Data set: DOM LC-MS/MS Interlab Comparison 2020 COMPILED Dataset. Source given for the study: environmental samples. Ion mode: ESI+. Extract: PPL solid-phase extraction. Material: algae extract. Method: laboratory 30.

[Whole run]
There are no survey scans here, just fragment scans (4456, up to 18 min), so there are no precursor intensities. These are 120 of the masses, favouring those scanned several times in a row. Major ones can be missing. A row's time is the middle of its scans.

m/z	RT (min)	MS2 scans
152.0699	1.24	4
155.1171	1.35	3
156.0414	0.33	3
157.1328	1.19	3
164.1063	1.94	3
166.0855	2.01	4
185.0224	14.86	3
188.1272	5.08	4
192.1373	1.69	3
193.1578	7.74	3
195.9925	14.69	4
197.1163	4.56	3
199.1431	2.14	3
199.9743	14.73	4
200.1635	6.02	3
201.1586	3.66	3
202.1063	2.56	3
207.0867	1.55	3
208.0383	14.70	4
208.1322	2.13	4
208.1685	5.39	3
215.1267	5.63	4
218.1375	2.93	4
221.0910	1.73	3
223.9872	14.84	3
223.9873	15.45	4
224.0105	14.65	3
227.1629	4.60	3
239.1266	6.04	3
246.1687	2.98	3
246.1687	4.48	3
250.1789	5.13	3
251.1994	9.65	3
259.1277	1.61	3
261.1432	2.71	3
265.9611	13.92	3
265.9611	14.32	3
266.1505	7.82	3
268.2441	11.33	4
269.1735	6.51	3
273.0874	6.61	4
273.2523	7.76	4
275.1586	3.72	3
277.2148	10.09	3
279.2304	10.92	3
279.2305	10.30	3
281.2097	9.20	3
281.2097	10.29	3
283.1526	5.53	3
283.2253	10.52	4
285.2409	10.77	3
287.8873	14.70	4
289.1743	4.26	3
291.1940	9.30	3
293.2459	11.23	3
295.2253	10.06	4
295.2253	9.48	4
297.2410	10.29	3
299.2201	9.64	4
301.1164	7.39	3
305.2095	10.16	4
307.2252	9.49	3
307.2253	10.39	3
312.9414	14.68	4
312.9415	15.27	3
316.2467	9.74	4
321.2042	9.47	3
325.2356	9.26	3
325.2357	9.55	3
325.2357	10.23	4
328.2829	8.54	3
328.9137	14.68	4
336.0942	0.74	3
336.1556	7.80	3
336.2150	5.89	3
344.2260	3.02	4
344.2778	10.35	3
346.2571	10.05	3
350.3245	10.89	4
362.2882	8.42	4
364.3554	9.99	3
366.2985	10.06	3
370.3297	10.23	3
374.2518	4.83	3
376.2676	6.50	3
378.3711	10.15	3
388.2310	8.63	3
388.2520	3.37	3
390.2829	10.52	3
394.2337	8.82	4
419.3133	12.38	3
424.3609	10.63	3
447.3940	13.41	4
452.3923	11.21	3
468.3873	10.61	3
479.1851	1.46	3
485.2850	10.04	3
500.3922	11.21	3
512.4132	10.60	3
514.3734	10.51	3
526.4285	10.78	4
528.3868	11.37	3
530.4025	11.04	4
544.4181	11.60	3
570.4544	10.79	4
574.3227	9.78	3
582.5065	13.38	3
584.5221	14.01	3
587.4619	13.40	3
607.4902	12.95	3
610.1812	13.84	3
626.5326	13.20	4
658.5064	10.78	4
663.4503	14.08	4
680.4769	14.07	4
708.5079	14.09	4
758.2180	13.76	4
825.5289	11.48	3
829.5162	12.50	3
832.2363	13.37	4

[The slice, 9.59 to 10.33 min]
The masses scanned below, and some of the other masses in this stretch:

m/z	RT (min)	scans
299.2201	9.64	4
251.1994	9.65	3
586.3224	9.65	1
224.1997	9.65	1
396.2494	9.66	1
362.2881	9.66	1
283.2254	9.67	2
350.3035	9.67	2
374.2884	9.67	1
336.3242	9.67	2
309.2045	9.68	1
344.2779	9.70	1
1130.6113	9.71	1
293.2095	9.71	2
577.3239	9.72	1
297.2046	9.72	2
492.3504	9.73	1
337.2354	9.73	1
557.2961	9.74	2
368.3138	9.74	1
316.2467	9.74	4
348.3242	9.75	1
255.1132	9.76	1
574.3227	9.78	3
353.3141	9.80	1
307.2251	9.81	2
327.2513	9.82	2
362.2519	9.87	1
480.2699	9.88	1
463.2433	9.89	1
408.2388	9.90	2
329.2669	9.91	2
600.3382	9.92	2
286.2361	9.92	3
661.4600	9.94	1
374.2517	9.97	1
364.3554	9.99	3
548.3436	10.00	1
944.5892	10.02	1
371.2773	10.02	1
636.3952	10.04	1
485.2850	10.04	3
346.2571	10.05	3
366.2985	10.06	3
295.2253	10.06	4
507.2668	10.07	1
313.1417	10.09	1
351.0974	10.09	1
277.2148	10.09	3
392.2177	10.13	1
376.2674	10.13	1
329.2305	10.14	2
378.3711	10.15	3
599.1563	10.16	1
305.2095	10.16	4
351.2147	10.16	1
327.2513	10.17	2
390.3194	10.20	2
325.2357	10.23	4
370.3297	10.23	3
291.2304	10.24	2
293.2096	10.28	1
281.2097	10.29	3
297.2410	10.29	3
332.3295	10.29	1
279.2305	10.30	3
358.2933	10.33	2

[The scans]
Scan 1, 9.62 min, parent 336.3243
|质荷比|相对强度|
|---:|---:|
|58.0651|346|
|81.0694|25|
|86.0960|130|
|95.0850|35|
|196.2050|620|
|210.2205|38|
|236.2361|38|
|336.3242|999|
Composition C22H42NO+; not identified further.

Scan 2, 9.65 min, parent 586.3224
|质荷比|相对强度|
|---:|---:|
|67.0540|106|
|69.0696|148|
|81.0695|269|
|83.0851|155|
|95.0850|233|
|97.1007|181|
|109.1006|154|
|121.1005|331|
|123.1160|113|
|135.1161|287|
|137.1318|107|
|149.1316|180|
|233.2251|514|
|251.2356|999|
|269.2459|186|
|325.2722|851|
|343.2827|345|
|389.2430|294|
Fragments with one fitting formula: 135.1161 C10H15+, 121.1005 C9H13+, 97.1007 C7H13+, 95.0850 C7H11+, 81.0695 C6H9+. Formula candidates: C28H49N3O8P+ 0.26; C29H49ClN3O7+ 0.09.

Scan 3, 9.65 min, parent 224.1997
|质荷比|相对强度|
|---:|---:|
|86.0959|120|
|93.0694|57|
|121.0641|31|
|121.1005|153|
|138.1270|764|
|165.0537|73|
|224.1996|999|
Ion C14H26NO+, likely [M+H]+ of C14H25NO; structure open.

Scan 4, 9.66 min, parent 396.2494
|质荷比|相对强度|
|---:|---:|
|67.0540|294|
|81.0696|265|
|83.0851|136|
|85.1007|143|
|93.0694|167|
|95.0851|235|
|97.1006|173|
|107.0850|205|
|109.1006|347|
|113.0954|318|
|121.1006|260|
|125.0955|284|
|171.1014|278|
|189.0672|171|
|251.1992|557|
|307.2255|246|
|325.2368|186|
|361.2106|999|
Fragments with one fitting formula: 125.0955 C8H13O+, 113.0954 C7H13O+, 109.1006 C8H13+, 81.0696 C6H9+, 67.0540 C5H7+.

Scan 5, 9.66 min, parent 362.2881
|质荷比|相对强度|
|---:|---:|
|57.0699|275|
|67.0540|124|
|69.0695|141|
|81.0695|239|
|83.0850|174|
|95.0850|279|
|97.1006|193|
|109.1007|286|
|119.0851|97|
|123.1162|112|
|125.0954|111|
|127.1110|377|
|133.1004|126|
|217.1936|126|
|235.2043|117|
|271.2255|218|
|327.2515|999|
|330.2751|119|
Ion C19H40NO5+, likely [M+NH4]+ of C19H36O5; structure open.

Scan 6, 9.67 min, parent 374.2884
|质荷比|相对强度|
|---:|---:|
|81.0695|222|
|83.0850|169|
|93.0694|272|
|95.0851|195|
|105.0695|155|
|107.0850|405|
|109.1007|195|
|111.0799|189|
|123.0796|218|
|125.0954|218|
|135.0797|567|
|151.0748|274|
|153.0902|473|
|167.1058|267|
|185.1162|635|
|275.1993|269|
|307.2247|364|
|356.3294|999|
Ion formula probably C20H40NO5+.

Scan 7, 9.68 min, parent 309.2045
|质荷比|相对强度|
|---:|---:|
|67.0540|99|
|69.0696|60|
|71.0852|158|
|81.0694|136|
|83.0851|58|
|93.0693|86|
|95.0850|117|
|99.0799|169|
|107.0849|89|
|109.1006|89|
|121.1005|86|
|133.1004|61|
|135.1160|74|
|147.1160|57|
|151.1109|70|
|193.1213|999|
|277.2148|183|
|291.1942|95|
A weak lead: FA 18:4;O2, C18H28O4, [M+H]+.

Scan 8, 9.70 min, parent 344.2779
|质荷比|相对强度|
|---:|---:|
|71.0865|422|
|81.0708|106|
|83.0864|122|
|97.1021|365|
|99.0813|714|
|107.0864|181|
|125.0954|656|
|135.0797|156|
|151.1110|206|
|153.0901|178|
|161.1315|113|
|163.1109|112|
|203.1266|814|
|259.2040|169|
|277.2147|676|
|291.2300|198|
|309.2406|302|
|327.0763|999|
Mass differences fit H2O + NH3 to 309.2406. Ion C19H38NO4+, likely [M+NH4]+ of C19H34O4; structure open. Class: Fatty Acyls.

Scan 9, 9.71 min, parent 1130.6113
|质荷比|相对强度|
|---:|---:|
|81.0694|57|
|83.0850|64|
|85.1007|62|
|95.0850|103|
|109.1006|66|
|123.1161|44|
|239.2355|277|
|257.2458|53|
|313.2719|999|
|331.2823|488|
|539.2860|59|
A weak lead: SQMG 16:0, C25H48O11S, [2M+NH4]+. This ion alone may not settle the call.

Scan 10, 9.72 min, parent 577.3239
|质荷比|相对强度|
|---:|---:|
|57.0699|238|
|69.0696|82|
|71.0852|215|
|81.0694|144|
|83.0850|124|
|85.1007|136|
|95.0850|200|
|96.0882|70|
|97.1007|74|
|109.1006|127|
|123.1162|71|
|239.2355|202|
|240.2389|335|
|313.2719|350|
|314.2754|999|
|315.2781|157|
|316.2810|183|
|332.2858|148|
Fragments with one fitting formula: 95.0850 C7H11+, 85.1007 C6H13+, 81.0694 C6H9+, 71.0852 C5H11+, 57.0699 C4H9+.

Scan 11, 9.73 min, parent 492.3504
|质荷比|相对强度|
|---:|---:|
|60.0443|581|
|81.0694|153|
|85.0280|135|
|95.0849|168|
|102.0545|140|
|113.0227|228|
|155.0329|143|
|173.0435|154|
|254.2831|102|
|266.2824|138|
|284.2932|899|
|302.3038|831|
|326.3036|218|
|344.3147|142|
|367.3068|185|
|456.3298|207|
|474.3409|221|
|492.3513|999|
Ion C25H50NO8+, likely [M+H]+ of C25H49NO8; structure open.

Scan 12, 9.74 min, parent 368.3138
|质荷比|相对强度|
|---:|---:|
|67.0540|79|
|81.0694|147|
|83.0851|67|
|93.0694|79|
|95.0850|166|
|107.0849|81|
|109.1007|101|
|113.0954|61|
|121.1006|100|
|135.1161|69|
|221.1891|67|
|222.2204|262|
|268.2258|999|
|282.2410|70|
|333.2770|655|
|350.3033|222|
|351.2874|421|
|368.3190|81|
Composition C22H42NO3+; not identified further.

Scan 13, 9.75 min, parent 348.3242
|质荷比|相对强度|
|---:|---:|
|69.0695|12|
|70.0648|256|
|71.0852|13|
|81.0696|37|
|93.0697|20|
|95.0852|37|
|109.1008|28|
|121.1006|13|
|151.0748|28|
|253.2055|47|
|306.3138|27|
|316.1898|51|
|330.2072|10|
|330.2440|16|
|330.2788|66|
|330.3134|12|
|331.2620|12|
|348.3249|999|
Mass differences fit C2H2O to 306.3138. Ion formula probably C23H42NO+.

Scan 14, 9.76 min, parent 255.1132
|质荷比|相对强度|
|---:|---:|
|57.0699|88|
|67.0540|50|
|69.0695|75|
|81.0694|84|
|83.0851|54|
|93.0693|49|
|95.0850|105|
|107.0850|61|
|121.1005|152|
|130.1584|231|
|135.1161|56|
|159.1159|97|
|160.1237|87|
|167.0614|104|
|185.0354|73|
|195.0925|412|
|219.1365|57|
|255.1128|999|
Mass differences fit HCl to 219.1365, C2H4O2 to 195.0925. Ion formula probably C14H20ClO2+.

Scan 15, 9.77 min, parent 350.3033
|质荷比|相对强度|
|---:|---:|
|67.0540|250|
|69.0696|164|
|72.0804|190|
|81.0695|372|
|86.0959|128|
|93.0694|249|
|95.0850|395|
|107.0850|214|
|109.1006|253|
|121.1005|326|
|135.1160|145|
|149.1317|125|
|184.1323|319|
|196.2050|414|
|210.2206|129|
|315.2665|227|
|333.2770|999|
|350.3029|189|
Composition C22H40NO2+; not identified further.

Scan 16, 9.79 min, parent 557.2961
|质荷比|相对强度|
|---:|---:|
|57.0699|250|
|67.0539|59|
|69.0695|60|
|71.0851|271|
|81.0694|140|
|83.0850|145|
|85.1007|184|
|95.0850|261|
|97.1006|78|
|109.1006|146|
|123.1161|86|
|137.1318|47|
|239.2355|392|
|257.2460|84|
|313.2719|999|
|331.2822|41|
Comes out with scan 9, and the two masses fit one molecule, C25H48O11S, as [2M+NH4]+ there and [M+H]+ here. Likely the lipid SQMG 16:0 (C25H48O11S, [M+H]+).

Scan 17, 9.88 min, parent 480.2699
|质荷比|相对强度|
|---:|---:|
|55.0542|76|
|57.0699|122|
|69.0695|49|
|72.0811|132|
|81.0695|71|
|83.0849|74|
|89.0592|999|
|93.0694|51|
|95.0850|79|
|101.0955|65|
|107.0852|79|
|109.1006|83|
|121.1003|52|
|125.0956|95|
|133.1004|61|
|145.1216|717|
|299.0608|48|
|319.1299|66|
Fragments with one fitting formula: 145.1216 C8H17O2+, 125.0956 C8H13O+, 109.1006 C8H13+, 89.0592 C4H9O2+, 57.0699 C4H9+. Formula candidates: C22H43NO8P+ 0.54.

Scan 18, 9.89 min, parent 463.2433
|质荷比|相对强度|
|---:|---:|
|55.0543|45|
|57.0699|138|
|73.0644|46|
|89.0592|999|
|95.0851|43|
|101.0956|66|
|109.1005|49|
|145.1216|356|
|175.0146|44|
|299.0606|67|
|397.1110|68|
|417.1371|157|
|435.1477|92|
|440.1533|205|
Fragments with one fitting formula: 145.1216 C8H17O2+, 101.0956 C6H13O+, 89.0592 C4H9O2+, 57.0699 C4H9+. Formula candidates: C22H40O8P+ 0.40.

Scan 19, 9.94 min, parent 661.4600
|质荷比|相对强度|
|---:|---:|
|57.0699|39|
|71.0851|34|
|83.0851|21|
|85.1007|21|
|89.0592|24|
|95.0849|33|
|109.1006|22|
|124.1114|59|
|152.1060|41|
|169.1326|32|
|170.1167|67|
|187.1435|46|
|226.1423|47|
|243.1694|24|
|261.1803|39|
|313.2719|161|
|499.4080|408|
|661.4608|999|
Mass differences fit C6H10O5 to 499.4080. Fragments with one fitting formula: 170.1167 C9H16NO2+, 152.1060 C9H14NO+, 124.1114 C8H14N+, 71.0851 C5H11+, 57.0699 C4H9+. Formula candidates: C34H65N2O10+ 0.22.

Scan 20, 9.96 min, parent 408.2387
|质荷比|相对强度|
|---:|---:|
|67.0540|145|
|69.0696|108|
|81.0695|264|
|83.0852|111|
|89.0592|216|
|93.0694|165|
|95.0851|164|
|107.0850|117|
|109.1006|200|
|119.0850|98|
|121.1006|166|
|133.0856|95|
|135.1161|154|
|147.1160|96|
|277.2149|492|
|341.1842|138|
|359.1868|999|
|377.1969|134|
Mass differences fit CH5N to 377.1969. Ion C19H38NO6S+, likely [M+NH4]+ of C19H34O6S; structure open.

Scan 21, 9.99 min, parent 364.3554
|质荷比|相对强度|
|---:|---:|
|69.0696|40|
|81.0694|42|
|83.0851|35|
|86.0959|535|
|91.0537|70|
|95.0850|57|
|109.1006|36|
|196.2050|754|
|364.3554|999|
Ion formula probably C24H46NO+.

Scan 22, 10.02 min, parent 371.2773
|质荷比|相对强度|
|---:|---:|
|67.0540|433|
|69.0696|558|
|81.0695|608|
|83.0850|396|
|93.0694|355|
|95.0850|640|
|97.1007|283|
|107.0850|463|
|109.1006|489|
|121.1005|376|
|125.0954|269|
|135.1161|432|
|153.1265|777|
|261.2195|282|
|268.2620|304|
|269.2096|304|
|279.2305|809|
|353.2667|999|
Mass differences fit H2O to 353.2667. A weak lead: MG 18:2;O, C21H38O5, [M+H]+.

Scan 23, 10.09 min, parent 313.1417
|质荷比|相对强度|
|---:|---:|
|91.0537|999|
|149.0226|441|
[M+H]+ of C19H20O4: Benzyl butyl phthalate, CCCCOC(=O)c1ccccc1C(=O)OCc1ccccc1, or an isomer much like it.

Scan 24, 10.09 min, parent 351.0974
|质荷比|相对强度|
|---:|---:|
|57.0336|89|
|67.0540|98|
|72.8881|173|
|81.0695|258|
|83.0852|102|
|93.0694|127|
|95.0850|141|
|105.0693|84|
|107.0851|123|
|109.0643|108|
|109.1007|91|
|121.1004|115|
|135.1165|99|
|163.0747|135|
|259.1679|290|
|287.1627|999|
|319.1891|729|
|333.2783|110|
Elutes with scan 23, and the two masses fit one molecule, C19H20O4, as [M+H]+ there and [M+K]+ here. So this ion is probably C19H20KO4+.

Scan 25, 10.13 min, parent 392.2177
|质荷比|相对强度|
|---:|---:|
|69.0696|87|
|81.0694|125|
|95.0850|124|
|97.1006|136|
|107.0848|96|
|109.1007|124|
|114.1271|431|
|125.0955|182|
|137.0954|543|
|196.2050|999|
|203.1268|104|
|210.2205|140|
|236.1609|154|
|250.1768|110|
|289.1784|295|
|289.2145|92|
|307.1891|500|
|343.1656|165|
Ion formula probably C19H35ClNO5+.

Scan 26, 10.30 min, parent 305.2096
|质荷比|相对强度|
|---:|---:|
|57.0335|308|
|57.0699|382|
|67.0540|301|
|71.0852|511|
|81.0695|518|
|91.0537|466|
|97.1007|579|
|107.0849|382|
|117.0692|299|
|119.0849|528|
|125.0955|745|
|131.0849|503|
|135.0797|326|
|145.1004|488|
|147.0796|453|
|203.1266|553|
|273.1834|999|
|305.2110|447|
Composition C19H29O3+; not identified further.

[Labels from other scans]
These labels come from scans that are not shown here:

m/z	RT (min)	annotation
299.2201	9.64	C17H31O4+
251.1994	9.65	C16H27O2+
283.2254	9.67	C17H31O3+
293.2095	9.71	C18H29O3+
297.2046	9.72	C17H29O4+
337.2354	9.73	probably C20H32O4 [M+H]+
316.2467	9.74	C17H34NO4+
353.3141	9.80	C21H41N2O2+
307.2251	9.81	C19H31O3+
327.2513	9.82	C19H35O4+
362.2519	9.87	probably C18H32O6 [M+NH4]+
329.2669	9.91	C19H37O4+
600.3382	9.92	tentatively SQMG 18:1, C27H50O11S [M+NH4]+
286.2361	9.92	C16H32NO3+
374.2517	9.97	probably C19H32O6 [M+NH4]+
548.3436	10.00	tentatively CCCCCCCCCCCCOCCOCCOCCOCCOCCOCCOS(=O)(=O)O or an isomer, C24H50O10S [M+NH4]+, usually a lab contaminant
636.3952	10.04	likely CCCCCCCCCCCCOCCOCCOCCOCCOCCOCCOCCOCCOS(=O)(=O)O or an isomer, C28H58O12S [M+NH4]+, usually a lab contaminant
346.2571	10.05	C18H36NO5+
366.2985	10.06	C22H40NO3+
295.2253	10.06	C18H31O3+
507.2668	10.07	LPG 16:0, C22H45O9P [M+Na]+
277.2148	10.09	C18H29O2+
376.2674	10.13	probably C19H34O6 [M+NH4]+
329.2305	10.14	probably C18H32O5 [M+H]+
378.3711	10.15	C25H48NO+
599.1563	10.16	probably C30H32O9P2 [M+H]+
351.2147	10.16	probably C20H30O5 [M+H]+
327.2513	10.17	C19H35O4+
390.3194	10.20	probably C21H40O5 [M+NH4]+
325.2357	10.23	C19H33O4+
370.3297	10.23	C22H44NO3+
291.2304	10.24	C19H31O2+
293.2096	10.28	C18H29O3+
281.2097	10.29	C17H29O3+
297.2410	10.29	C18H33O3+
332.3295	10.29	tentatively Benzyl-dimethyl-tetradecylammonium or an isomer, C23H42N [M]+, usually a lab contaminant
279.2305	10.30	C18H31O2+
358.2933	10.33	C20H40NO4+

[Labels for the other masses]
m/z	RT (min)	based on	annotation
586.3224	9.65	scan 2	unknown
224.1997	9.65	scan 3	probably C14H25NO [M+H]+
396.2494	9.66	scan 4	unknown
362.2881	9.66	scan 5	probably C19H36O5 [M+NH4]+
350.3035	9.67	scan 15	C22H40NO2+
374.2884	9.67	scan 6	tentatively C20H40NO5+
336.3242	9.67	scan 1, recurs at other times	C22H42NO+ (perhaps background, or a peak's tail)
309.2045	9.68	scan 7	tentatively FA 18:4;O2, C18H28O4 [M+H]+
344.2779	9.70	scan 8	probably C19H34O4 [M+NH4]+
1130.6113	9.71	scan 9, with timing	probably [2M+NH4]+ of the molecule that gives 557.2961 (likely SQMG 16:0)
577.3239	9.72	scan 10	unknown
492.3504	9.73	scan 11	probably C25H49NO8 [M+H]+
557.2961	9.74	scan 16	likely SQMG 16:0, C25H48O11S [M+H]+
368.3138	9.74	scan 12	C22H42NO3+
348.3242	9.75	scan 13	tentatively C23H42NO+
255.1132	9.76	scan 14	tentatively C14H20ClO2+
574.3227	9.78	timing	probably [M+NH4]+ of the molecule that gives 557.2961 (likely SQMG 16:0)
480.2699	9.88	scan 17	unknown
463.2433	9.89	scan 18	unknown
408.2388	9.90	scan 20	probably C19H34O6S [M+NH4]+
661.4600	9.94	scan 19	unknown
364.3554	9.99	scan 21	tentatively C24H46NO+
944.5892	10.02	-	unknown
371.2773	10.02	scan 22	tentatively MG 18:2;O, C21H38O5 [M+H]+
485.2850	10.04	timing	probably [M+H]+ of the molecule that gives 507.2668 (LPG 16:0)
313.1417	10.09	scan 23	Benzyl butyl phthalate or an isomer, C19H20O4 [M+H]+, usually a lab contaminant
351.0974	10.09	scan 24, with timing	probably [M+K]+ of the molecule that gives 313.1417 (Benzyl butyl phthalate or an isomer), usually a lab contaminant
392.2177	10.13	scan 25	tentatively C19H35ClNO5+
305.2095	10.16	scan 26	C19H29O3+

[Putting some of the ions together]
- At 9.74 min, 3 masses probably come from one molecule, likely SQMG 16:0 (C25H48O11S): 557.2961 [M+H]+, 574.3227 [M+NH4]+ and 1130.6113 [2M+NH4]+.
- At 10.07 min, 2 masses probably come from one molecule, LPG 16:0 (C22H45O9P): 507.2668 [M+Na]+ and 485.2850 [M+H]+.
- At 10.09 min, 2 masses probably come from one molecule, Benzyl butyl phthalate or an isomer (C19H20O4), usually a lab contaminant: 313.1417 [M+H]+ and 351.0974 [M+K]+.